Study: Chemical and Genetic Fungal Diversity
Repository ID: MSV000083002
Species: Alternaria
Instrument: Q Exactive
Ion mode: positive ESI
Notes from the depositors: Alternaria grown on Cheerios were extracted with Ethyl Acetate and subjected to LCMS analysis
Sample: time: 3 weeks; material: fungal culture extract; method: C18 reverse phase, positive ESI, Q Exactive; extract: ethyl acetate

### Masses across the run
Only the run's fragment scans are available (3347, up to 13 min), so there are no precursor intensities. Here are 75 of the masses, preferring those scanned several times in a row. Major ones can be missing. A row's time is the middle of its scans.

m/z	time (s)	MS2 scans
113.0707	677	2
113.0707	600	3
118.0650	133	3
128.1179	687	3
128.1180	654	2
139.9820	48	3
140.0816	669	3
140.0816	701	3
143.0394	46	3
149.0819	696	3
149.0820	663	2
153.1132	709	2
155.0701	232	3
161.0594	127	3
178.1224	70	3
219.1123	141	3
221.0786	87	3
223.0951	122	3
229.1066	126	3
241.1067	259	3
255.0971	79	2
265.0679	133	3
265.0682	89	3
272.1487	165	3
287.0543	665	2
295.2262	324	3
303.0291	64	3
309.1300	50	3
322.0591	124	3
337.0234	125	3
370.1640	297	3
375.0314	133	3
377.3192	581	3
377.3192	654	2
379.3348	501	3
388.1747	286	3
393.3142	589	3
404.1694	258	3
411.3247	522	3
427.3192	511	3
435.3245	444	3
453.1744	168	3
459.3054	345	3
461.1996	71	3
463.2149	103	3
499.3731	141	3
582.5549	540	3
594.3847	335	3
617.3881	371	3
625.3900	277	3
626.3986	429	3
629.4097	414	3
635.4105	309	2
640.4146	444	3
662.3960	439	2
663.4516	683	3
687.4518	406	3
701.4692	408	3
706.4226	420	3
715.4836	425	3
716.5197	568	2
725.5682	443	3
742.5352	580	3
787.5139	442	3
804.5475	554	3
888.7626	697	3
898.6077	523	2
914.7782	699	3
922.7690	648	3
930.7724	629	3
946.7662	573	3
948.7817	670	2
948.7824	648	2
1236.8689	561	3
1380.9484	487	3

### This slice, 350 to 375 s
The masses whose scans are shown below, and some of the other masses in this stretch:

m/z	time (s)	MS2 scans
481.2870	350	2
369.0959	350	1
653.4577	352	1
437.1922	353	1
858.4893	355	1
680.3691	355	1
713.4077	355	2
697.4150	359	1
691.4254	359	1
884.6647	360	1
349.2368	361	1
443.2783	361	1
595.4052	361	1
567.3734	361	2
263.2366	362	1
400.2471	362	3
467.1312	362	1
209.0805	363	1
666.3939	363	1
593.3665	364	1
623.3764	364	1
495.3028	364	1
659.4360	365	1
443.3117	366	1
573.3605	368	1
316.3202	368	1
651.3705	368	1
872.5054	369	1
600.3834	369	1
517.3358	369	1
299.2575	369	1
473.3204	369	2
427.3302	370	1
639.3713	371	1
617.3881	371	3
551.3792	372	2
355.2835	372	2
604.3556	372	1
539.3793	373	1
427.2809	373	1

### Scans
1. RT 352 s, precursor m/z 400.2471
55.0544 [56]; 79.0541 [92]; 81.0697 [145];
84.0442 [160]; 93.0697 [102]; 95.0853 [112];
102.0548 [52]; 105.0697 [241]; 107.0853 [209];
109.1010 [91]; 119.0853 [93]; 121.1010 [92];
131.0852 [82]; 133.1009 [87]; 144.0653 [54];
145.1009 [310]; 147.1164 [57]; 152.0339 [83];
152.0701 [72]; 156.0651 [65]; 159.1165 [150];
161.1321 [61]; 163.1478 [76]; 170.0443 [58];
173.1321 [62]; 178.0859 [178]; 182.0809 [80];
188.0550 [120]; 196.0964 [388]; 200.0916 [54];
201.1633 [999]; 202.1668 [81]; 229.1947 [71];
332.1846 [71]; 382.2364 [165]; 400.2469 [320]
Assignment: Putatively Altersetin (C24H33NO4, [M+H]+): CC=CC=CC1C=CC2CC(C)CCC2C1(C)C(O)=C1C(=O)C(C(C)O)N=C1O The spectrum does not separate it from CC=CC=CC1C=CC2CC(C)CCC2C1(C)C(=O)c1c(O)[nH]c(C(C)O)c1O. (Organoheterocyclic compounds / Pyrrolines).
Assigned peaks:
- 400.2469 C24H34NO4+ (precursor)
- 382.2364 C24H32NO3+
- 332.1846 C19H26NO4+
- 201.1633 C15H21+
- 196.0964 C10H14NO3+
- 182.0809 C9H12NO3+
- 178.0859 C10H12NO2+
- 173.1321 C13H17+
- 170.0443 C7H8NO4+
- 163.1478 C12H19+
- 161.1321 C12H17+
- 159.1165 C12H15+
- 156.0651 C7H10NO3+
- 152.0701 C8H10NO2+
- 152.0339 C7H6NO3+
- 147.1164 C11H15+
- 145.1009 C11H13+
- 133.1009 C10H13+
- 131.0852 C10H11+
- 121.1010 C9H13+
- 119.0853 C9H11+
- 109.1010 C8H13+
- 107.0853 C8H11+
- 105.0697 C8H9+
- 95.0853 C7H11+
- 93.0697 C7H9+
- 84.0442 C4H6NO+
- 81.0697 C6H9+
- 79.0541 C6H7+

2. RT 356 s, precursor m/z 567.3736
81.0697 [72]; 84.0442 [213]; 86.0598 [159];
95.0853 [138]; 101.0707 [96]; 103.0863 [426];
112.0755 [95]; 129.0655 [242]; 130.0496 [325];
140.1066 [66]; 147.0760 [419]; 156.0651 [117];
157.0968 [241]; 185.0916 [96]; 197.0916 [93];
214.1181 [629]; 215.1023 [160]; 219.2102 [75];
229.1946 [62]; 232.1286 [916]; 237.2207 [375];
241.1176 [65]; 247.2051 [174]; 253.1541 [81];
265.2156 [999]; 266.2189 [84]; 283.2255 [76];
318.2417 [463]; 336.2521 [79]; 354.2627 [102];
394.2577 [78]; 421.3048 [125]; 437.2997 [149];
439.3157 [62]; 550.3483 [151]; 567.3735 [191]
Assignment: Likely formula C29H50N4O7 ([M+H]+, ion C29H51N4O7+). Class: Peptidomimetics.
Assigned peaks:
- 567.3735 C29H51N4O7+ (precursor)
- 550.3483 C29H48N3O7+
- 439.3157 C24H43N2O5+
- 437.2997 C24H41N2O5+
- 421.3048 C24H41N2O4+
- 394.2577 C22H36NO5+
- 354.2627 C20H36NO4+
- 336.2521 C20H34NO3+
- 318.2417 C20H32NO2+
- 283.2255 C17H31O3+
- 265.2156 C17H29O2+
- 253.1541 C13H21N2O3+
- 247.2051 C17H27O+
- 241.1176 C11H17N2O4+
- 237.2207 C16H29O+
- 232.1286 C9H18N3O4+
- 229.1946 C17H25+
- 219.2102 C16H27+
- 215.1023 C9H15N2O4+
- 214.1181 C9H16N3O3+
- 197.0916 C9H13N2O3+
- 185.0916 C8H13N2O3+
- 157.0968 C7H13N2O2+
- 156.0651 C7H10NO3+
- 147.0760 C5H11N2O3+
- 140.1066 C8H14NO+
- 130.0496 C5H8NO3+
- 129.0655 C5H9N2O2+
- 112.0755 C6H10NO+
- 103.0863 C4H11N2O+
- 101.0707 C4H9N2O+
- 95.0853 C7H11+
- 86.0598 C4H8NO+
- 84.0442 C4H6NO+
- 81.0697 C6H9+

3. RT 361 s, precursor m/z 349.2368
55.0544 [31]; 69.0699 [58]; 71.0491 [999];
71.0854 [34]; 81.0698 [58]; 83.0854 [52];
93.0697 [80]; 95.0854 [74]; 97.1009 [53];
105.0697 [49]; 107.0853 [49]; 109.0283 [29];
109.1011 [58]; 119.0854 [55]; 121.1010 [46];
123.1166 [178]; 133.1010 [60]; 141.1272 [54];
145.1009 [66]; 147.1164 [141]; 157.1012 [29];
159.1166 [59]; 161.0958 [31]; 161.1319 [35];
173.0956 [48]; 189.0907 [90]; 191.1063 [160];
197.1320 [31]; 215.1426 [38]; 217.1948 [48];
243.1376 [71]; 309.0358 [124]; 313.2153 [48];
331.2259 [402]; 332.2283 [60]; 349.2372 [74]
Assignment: Ion formula probably C21H33O4+.
Assigned peaks:
- 349.2372 C21H33O4+ (precursor)
- 331.2259 C21H31O3+
- 313.2153 C21H29O2+
- 217.1948 C16H25+
- 191.1063 C12H15O2+
- 189.0907 C12H13O2+
- 173.0956 C12H13O+
- 159.1166 C12H15+
- 147.1164 C11H15+
- 145.1009 C11H13+
- 141.1272 C9H17O+
- 133.1010 C10H13+
- 123.1166 C9H15+
- 121.1010 C9H13+
- 119.0854 C9H11+
- 109.1011 C8H13+
- 107.0853 C8H11+
- 105.0697 C8H9+
- 97.1009 C7H13+
- 95.0854 C7H11+
- 93.0697 C7H9+
- 83.0854 C6H11+
- 81.0698 C6H9+
- 71.0491 C4H7O+
- 69.0699 C5H9+

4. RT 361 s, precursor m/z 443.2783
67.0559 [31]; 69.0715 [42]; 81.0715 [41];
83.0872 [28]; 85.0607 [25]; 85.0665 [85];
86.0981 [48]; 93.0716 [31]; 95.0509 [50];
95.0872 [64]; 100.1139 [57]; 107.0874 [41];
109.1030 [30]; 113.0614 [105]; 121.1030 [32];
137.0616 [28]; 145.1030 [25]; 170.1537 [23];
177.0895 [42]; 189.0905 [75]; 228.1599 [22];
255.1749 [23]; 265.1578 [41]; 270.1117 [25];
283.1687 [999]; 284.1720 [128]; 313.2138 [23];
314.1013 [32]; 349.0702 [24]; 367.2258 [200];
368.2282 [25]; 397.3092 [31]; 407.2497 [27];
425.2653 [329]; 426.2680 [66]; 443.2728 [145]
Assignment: Ion formula C27H39O5+; adduct and structure open. A better scan would help confirm this.
Assigned peaks:
- 367.2258 C24H31O3+
- 283.1687 C19H23O2+
- 265.1578 C19H21O+
- 189.0905 C12H13O2+

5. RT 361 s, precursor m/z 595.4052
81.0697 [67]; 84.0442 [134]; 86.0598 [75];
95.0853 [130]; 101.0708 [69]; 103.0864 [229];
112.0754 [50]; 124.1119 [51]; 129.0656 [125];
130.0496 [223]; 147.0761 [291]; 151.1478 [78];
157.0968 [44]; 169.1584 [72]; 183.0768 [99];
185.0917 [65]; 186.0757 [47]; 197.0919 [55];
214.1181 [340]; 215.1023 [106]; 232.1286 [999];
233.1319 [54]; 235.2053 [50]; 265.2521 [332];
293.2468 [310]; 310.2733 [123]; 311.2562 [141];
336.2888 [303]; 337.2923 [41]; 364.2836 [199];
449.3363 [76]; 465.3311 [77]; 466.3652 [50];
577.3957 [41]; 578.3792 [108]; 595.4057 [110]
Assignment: Likely formula C31H54N4O7 ([M+H]+, ion C31H55N4O7+).
Assigned peaks:
- 595.4057 C31H55N4O7+ (precursor)
- 578.3792 C31H52N3O7+
- 577.3957 C31H53N4O6+
- 465.3311 C26H45N2O5+
- 449.3363 C26H45N2O4+
- 364.2836 C22H38NO3+
- 336.2888 C21H38NO2+
- 310.2733 C19H36NO2+
- 293.2468 C19H33O2+
- 265.2521 C18H33O+
- 235.2053 C16H27O+
- 232.1286 C9H18N3O4+
- 215.1023 C9H15N2O4+
- 214.1181 C9H16N3O3+
- 197.0919 C9H13N2O3+
- 186.0757 C8H12NO4+
- 185.0917 C8H13N2O3+
- 183.0768 C8H11N2O3+
- 169.1584 C11H21O+
- 157.0968 C7H13N2O2+
- 151.1478 C11H19+
- 147.0761 C5H11N2O3+
- 130.0496 C5H8NO3+
- 129.0656 C5H9N2O2+
- 124.1119 C8H14N+
- 112.0754 C6H10NO+
- 103.0864 C4H11N2O+
- 101.0708 C4H9N2O+
- 95.0853 C7H11+
- 86.0598 C4H8NO+
- 84.0442 C4H6NO+
- 81.0697 C6H9+

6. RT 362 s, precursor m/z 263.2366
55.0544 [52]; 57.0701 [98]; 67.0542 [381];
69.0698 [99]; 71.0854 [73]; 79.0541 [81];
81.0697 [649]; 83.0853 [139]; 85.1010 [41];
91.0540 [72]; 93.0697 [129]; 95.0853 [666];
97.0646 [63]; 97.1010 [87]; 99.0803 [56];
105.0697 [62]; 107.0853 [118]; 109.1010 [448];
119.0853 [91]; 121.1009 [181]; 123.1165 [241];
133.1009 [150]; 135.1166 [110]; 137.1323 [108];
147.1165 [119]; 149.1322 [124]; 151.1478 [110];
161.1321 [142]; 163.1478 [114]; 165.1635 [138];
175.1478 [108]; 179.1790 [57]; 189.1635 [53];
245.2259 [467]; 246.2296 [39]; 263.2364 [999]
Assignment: Ion formula C18H31O+; adduct and structure open. Class: Fatty Acyls.
Assigned peaks:
- 263.2364 C18H31O+ (precursor)
- 245.2259 C18H29+
- 189.1635 C14H21+
- 179.1790 C13H23+
- 175.1478 C13H19+
- 165.1635 C12H21+
- 163.1478 C12H19+
- 161.1321 C12H17+
- 151.1478 C11H19+
- 149.1322 C11H17+
- 147.1165 C11H15+
- 137.1323 C10H17+
- 135.1166 C10H15+
- 133.1009 C10H13+
- 123.1165 C9H15+
- 121.1009 C9H13+
- 119.0853 C9H11+
- 109.1010 C8H13+
- 107.0853 C8H11+
- 105.0697 C8H9+
- 99.0803 C6H11O+
- 97.1010 C7H13+
- 97.0646 C6H9O+
- 95.0853 C7H11+
- 93.0697 C7H9+
- 91.0540 C7H7+
- 85.1010 C6H13+
- 83.0853 C6H11+
- 81.0697 C6H9+
- 79.0541 C6H7+
- 71.0854 C5H11+
- 69.0698 C5H9+
- 67.0542 C5H7+
- 57.0701 C4H9+
- 55.0544 C4H7+

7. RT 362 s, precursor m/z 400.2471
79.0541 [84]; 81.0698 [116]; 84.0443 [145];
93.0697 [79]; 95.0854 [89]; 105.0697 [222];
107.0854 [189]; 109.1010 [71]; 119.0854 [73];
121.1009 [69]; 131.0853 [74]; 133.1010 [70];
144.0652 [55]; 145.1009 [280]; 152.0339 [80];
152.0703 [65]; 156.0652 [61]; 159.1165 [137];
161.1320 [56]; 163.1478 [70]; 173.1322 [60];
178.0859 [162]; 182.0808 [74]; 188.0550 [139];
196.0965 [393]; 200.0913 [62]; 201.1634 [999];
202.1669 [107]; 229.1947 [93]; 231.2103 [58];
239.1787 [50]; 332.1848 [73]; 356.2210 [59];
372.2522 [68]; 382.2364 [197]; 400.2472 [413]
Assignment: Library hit: Altersetin; C24H33NO4; [M+H]+; C1(C(C)O)N=C(O)C(=C(O)C2(C)C(C=CC=CC)C=CC3CC(C)CCC32)C1=O. Ambiguous: CC=CC=CC1C=CC2CC(C)CCC2C1(C)C(=O)c1c(O)[nH]c(C(C)O)c1O fits too. Class: Pyrrolines.
Assigned peaks:
- 400.2472 C24H34NO4+ (precursor)
- 382.2364 C24H32NO3+
- 332.1848 C19H26NO4+
- 201.1634 C15H21+
- 196.0965 C10H14NO3+
- 182.0808 C9H12NO3+
- 178.0859 C10H12NO2+
- 173.1322 C13H17+
- 163.1478 C12H19+
- 161.1320 C12H17+
- 159.1165 C12H15+
- 156.0652 C7H10NO3+
- 152.0703 C8H10NO2+
- 152.0339 C7H6NO3+
- 145.1009 C11H13+
- 133.1010 C10H13+
- 131.0853 C10H11+
- 121.1009 C9H13+
- 119.0854 C9H11+
- 109.1010 C8H13+
- 107.0854 C8H11+
- 105.0697 C8H9+
- 95.0854 C7H11+
- 93.0697 C7H9+
- 84.0443 C4H6NO+
- 81.0698 C6H9+
- 79.0541 C6H7+

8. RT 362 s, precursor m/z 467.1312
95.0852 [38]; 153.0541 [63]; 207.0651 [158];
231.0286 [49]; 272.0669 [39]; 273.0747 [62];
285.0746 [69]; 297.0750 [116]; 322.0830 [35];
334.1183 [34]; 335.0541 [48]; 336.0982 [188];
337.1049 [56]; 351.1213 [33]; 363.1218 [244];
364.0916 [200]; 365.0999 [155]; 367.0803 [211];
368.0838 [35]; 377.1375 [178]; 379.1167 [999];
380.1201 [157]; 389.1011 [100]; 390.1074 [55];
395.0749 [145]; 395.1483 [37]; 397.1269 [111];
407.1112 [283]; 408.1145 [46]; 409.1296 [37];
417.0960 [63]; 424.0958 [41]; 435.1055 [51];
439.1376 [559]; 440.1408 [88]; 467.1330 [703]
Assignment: Ion formula C25H23O9+; adduct and structure open.
Assigned peaks:
- 467.1330 C25H23O9+ (precursor)
- 439.1376 C24H23O8+
- 435.1055 C24H19O8+
- 417.0960 C24H17O7+
- 407.1112 C23H19O7+
- 397.1269 C22H21O7+
- 395.0749 C21H15O8+
- 389.1011 C23H17O6+
- 379.1167 C22H19O6+
- 377.1375 C23H21O5+
- 367.0803 C20H15O7+
- 365.0999 C21H17O6+
- 363.1218 C22H19O5+
- 337.1049 C20H17O5+
- 336.0982 C20H16O5+•
- 335.0541 C19H11O6+
- 297.0750 C17H13O5+
- 285.0746 C16H13O5+
- 273.0747 C15H13O5+
- 231.0286 C12H7O5+
- 207.0651 C11H11O4+
- 153.0541 C8H9O3+

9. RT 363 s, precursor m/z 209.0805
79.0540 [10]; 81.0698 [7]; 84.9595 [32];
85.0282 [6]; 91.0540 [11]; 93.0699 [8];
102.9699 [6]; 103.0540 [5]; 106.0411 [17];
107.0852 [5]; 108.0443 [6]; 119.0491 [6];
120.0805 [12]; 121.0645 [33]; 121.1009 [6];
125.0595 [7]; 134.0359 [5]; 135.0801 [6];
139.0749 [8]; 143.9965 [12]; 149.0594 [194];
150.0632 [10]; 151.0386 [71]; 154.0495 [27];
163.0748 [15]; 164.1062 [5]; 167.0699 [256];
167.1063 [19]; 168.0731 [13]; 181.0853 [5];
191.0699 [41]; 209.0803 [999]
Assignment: Ion formula C11H13O4+; adduct and structure open.
Assigned peaks:
- 209.0803 C11H13O4+ (precursor)
- 191.0699 C11H11O3+
- 167.0699 C9H11O3+
- 163.0748 C10H11O2+
- 151.0386 C8H7O3+
- 149.0594 C9H9O2+
- 121.0645 C8H9O+
- 91.0540 C7H7+

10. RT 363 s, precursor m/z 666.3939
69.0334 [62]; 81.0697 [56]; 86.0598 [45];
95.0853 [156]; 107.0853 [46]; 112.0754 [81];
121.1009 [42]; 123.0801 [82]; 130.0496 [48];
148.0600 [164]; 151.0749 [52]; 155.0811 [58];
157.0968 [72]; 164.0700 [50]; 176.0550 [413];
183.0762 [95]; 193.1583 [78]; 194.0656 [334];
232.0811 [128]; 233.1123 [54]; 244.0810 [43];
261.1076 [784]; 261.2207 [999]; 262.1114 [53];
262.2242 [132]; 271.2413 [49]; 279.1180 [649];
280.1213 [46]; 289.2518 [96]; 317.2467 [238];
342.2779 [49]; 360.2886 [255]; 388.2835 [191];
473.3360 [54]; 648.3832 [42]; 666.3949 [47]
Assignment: Likely formula C34H55N3O10 ([M+H]+, ion C34H56N3O10+).
Assigned peaks:
- 666.3949 C34H56N3O10+ (precursor)
- 648.3832 C34H54N3O9+
- 473.3360 C28H45N2O4+
- 388.2835 C24H38NO3+
- 360.2886 C23H38NO2+
- 342.2779 C23H36NO+
- 317.2467 C21H33O2+
- 289.2518 C20H33O+
- 279.1180 C10H19N2O7+
- 271.2413 C20H31+
- 261.2207 C18H29O+
- 261.1076 C10H17N2O6+
- 244.0810 C10H14NO6+
- 233.1123 C9H17N2O5+
- 232.0811 C9H14NO6+
- 194.0656 C6H12NO6+
- 193.1583 C13H21O+
- 183.0762 C8H11N2O3+
- 176.0550 C6H10NO5+
- 164.0700 C9H10NO2+
- 157.0968 C7H13N2O2+
- 155.0811 C7H11N2O2+
- 151.0749 C9H11O2+
- 148.0600 C5H10NO4+
- 130.0496 C5H8NO3+
- 123.0801 C8H11O+
- 121.1009 C9H13+
- 112.0754 C6H10NO+
- 107.0853 C8H11+
- 95.0853 C7H11+
- 86.0598 C4H8NO+
- 81.0697 C6H9+
- 69.0334 C4H5O+

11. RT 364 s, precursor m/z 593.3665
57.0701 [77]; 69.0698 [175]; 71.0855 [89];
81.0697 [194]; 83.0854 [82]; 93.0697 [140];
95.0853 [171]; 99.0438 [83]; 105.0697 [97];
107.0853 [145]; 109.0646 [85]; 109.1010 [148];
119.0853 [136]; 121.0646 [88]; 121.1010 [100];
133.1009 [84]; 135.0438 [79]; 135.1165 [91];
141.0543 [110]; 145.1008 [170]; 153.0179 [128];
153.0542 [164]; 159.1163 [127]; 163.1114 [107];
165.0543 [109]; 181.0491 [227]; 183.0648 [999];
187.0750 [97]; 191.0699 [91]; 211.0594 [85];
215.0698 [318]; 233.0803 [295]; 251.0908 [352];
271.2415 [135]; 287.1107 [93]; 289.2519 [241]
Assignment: Ion formula probably C33H53O9+.
Assigned peaks:
- 289.2519 C20H33O+
- 287.1107 C13H19O7+
- 271.2415 C20H31+
- 251.0908 C13H15O5+
- 233.0803 C13H13O4+
- 215.0698 C13H11O3+
- 211.0594 C10H11O5+
- 191.0699 C11H11O3+
- 187.0750 C12H11O2+
- 183.0648 C9H11O4+
- 181.0491 C9H9O4+
- 165.0543 C9H9O3+
- 163.1114 C11H15O+
- 159.1163 C12H15+
- 153.0542 C8H9O3+
- 153.0179 C7H5O4+
- 145.1008 C11H13+
- 141.0543 C7H9O3+
- 135.1165 C10H15+
- 135.0438 C8H7O2+
- 133.1009 C10H13+
- 121.1010 C9H13+
- 121.0646 C8H9O+
- 119.0853 C9H11+
- 109.1010 C8H13+
- 109.0646 C7H9O+
- 107.0853 C8H11+
- 105.0697 C8H9+
- 99.0438 C5H7O2+
- 95.0853 C7H11+
- 93.0697 C7H9+
- 83.0854 C6H11+
- 81.0697 C6H9+
- 71.0855 C5H11+
- 69.0698 C5H9+
- 57.0701 C4H9+

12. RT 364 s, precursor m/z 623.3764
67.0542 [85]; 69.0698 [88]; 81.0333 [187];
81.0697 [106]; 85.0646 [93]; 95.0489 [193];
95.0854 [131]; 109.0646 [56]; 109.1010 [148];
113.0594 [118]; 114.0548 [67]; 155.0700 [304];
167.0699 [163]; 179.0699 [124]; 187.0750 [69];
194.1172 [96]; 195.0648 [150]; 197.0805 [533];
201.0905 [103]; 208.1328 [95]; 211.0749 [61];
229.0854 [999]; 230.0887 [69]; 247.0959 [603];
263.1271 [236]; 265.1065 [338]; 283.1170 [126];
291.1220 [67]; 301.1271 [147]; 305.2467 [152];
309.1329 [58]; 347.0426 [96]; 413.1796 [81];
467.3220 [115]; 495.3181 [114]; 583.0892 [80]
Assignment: Ion formula probably C32H56NaO10+. A better scan would help confirm this.
Assigned peaks:
- 467.3220 C23H47O9+
- 413.1796 C20H29O9+
- 309.1329 C16H21O6+
- 305.2467 C20H33O2+
- 301.1271 C14H21O7+
- 291.1220 C16H19O5+
- 283.1170 C14H19O6+
- 265.1065 C14H17O5+
- 263.1271 C15H19O4+
- 247.0959 C14H15O4+
- 229.0854 C14H13O3+
- 211.0749 C14H11O2+
- 201.0905 C13H13O2+
- 197.0805 C10H13O4+
- 195.0648 C10H11O4+
- 187.0750 C12H11O2+
- 179.0699 C10H11O3+
- 167.0699 C9H11O3+
- 155.0700 C8H11O3+
- 113.0594 C6H9O2+
- 109.1010 C8H13+
- 109.0646 C7H9O+
- 95.0854 C7H11+
- 95.0489 C6H7O+
- 85.0646 C5H9O+
- 81.0697 C6H9+
- 81.0333 C5H5O+
- 69.0698 C5H9+
- 67.0542 C5H7+

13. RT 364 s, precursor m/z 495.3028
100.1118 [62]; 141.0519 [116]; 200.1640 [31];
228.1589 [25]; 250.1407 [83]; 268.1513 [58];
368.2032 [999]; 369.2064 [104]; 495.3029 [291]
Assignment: Likely formula C24H44N2O7 ([M+Na]+, ion C24H44N2NaO7+).
Assigned peaks:
- 495.3029 C24H44N2NaO7+ (precursor)
- 368.2032 C17H31NNaO6+
- 268.1513 C12H23NNaO4+
- 250.1407 C12H21NNaO3+
- 141.0519 C5H10NaO3+
- 100.1118 C6H14N+

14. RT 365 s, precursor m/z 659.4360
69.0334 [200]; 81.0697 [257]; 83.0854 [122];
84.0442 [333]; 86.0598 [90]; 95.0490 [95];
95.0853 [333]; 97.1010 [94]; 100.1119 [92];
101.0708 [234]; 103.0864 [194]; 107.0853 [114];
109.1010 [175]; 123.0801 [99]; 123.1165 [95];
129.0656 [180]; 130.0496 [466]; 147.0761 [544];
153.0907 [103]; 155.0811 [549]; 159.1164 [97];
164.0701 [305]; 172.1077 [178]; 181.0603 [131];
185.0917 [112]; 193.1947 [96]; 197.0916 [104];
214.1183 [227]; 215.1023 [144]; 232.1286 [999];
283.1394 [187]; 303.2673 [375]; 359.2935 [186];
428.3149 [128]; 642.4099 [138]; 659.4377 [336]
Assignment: Tentatively Fusaristatin A, C=C1NC(=O)C(C)C(CCC(C)C(=O)C=CC(C)=CCCC(C)CCCCCC)OC(=O)C(CCC(N)=O)NC(=O)C(C)CNC1=O or a related isomer (C36H58N4O7, [M+H]+).
Assigned peaks:
- 659.4377 C36H59N4O7+ (precursor)
- 642.4099 C36H56N3O7+
- 428.3149 C27H42NO3+
- 359.2935 C24H39O2+
- 303.2673 C21H35O+
- 283.1394 C12H19N4O4+
- 232.1286 C9H18N3O4+
- 215.1023 C9H15N2O4+
- 214.1183 C9H16N3O3+
- 197.0916 C9H13N2O3+
- 193.1947 C14H25+
- 185.0917 C8H13N2O3+
- 181.0603 C8H9N2O3+
- 172.1077 C7H14N3O2+
- 164.0701 C9H10NO2+
- 159.1164 C12H15+
- 155.0811 C7H11N2O2+
- 153.0907 C9H13O2+
- 147.0761 C5H11N2O3+
- 130.0496 C5H8NO3+
- 129.0656 C5H9N2O2+
- 123.1165 C9H15+
- 123.0801 C8H11O+
- 109.1010 C8H13+
- 107.0853 C8H11+
- 103.0864 C4H11N2O+
- 101.0708 C4H9N2O+
- 100.1119 C6H14N+
- 97.1010 C7H13+
- 95.0853 C7H11+
- 95.0490 C6H7O+
- 86.0598 C4H8NO+
- 84.0442 C4H6NO+
- 83.0854 C6H11+
- 81.0697 C6H9+
- 69.0334 C4H5O+

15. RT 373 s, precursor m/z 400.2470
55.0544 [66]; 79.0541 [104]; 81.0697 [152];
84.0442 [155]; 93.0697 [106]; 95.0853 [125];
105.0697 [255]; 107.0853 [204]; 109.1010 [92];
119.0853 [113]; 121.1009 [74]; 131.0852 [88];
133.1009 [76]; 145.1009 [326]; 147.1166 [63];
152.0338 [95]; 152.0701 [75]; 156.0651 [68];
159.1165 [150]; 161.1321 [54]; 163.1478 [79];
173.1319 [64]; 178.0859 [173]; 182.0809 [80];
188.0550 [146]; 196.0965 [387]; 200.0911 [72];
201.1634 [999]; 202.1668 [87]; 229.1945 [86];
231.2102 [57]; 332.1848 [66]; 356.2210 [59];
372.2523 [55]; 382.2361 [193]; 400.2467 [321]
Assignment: [M+H]+ of Altersetin (C24H33NO4); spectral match. CC=CC=CC1C=CC2CC(C)CCC2C1(C)C(O)=C1C(=O)C(C(C)O)N=C1O The spectrum does not separate it from CC=CC=CC1C=CC2CC(C)CCC2C1(C)C(=O)c1c(O)[nH]c(C(C)O)c1O. (Organoheterocyclic compounds / Pyrrolines).
Assigned peaks:
- 400.2467 C24H34NO4+ (precursor)
- 382.2361 C24H32NO3+
- 332.1848 C19H26NO4+
- 201.1634 C15H21+
- 196.0965 C10H14NO3+
- 182.0809 C9H12NO3+
- 178.0859 C10H12NO2+
- 173.1319 C13H17+
- 163.1478 C12H19+
- 161.1321 C12H17+
- 159.1165 C12H15+
- 156.0651 C7H10NO3+
- 152.0701 C8H10NO2+
- 152.0338 C7H6NO3+
- 147.1166 C11H15+
- 145.1009 C11H13+
- 133.1009 C10H13+
- 131.0852 C10H11+
- 121.1009 C9H13+
- 119.0853 C9H11+
- 109.1010 C8H13+
- 107.0853 C8H11+
- 105.0697 C8H9+
- 95.0853 C7H11+
- 93.0697 C7H9+
- 84.0442 C4H6NO+
- 81.0697 C6H9+
- 79.0541 C6H7+

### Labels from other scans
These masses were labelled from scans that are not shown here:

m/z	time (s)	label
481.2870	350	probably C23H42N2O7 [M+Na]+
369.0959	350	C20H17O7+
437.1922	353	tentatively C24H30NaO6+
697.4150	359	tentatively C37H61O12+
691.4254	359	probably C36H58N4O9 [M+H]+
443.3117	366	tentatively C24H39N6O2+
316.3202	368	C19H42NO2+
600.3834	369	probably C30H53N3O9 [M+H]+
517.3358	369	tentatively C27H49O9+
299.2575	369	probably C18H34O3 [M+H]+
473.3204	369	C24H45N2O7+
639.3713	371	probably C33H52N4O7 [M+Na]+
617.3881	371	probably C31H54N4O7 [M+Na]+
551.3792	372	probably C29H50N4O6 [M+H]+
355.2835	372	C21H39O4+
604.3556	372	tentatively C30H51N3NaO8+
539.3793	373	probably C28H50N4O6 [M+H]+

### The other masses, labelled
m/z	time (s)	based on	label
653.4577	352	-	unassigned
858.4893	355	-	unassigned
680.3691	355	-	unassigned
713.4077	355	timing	probably [M+Na]+ of the molecule that gives 691.4254 (C36H58N4O9)
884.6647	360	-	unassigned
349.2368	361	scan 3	tentatively C21H33O4+
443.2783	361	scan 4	probably C27H39O5+
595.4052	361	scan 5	probably C31H54N4O7 [M+H]+
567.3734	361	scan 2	probably C29H50N4O7 [M+H]+
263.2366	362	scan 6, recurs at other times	C18H31O+ (perhaps background, or a peak's tail)
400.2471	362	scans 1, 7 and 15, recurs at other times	putatively Altersetin or an isomer, C24H33NO4 [M+H]+ (perhaps background, or a peak's tail)
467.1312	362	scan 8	C25H23O9+
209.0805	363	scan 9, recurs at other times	C11H13O4+ (perhaps background, or a peak's tail)
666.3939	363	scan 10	probably C34H55N3O10 [M+H]+
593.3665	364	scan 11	tentatively C33H53O9+
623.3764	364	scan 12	tentatively C32H56NaO10+
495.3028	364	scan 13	probably C24H44N2O7 [M+Na]+
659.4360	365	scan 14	tentatively Fusaristatin A or an isomer, C36H58N4O7 [M+H]+
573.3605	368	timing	probably [M+Na]+ of the molecule that gives 551.3792 (C29H50N4O6)
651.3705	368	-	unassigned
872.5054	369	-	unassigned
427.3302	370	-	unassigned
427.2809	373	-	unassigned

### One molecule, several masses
- At 359 s, 2 masses probably come from one molecule, C36H58N4O9: 691.4254 [M+H]+ and 713.4077 [M+Na]+.
- At 372 s, 2 masses probably come from one molecule, C29H50N4O6: 551.3792 [M+H]+ and 573.3605 [M+Na]+.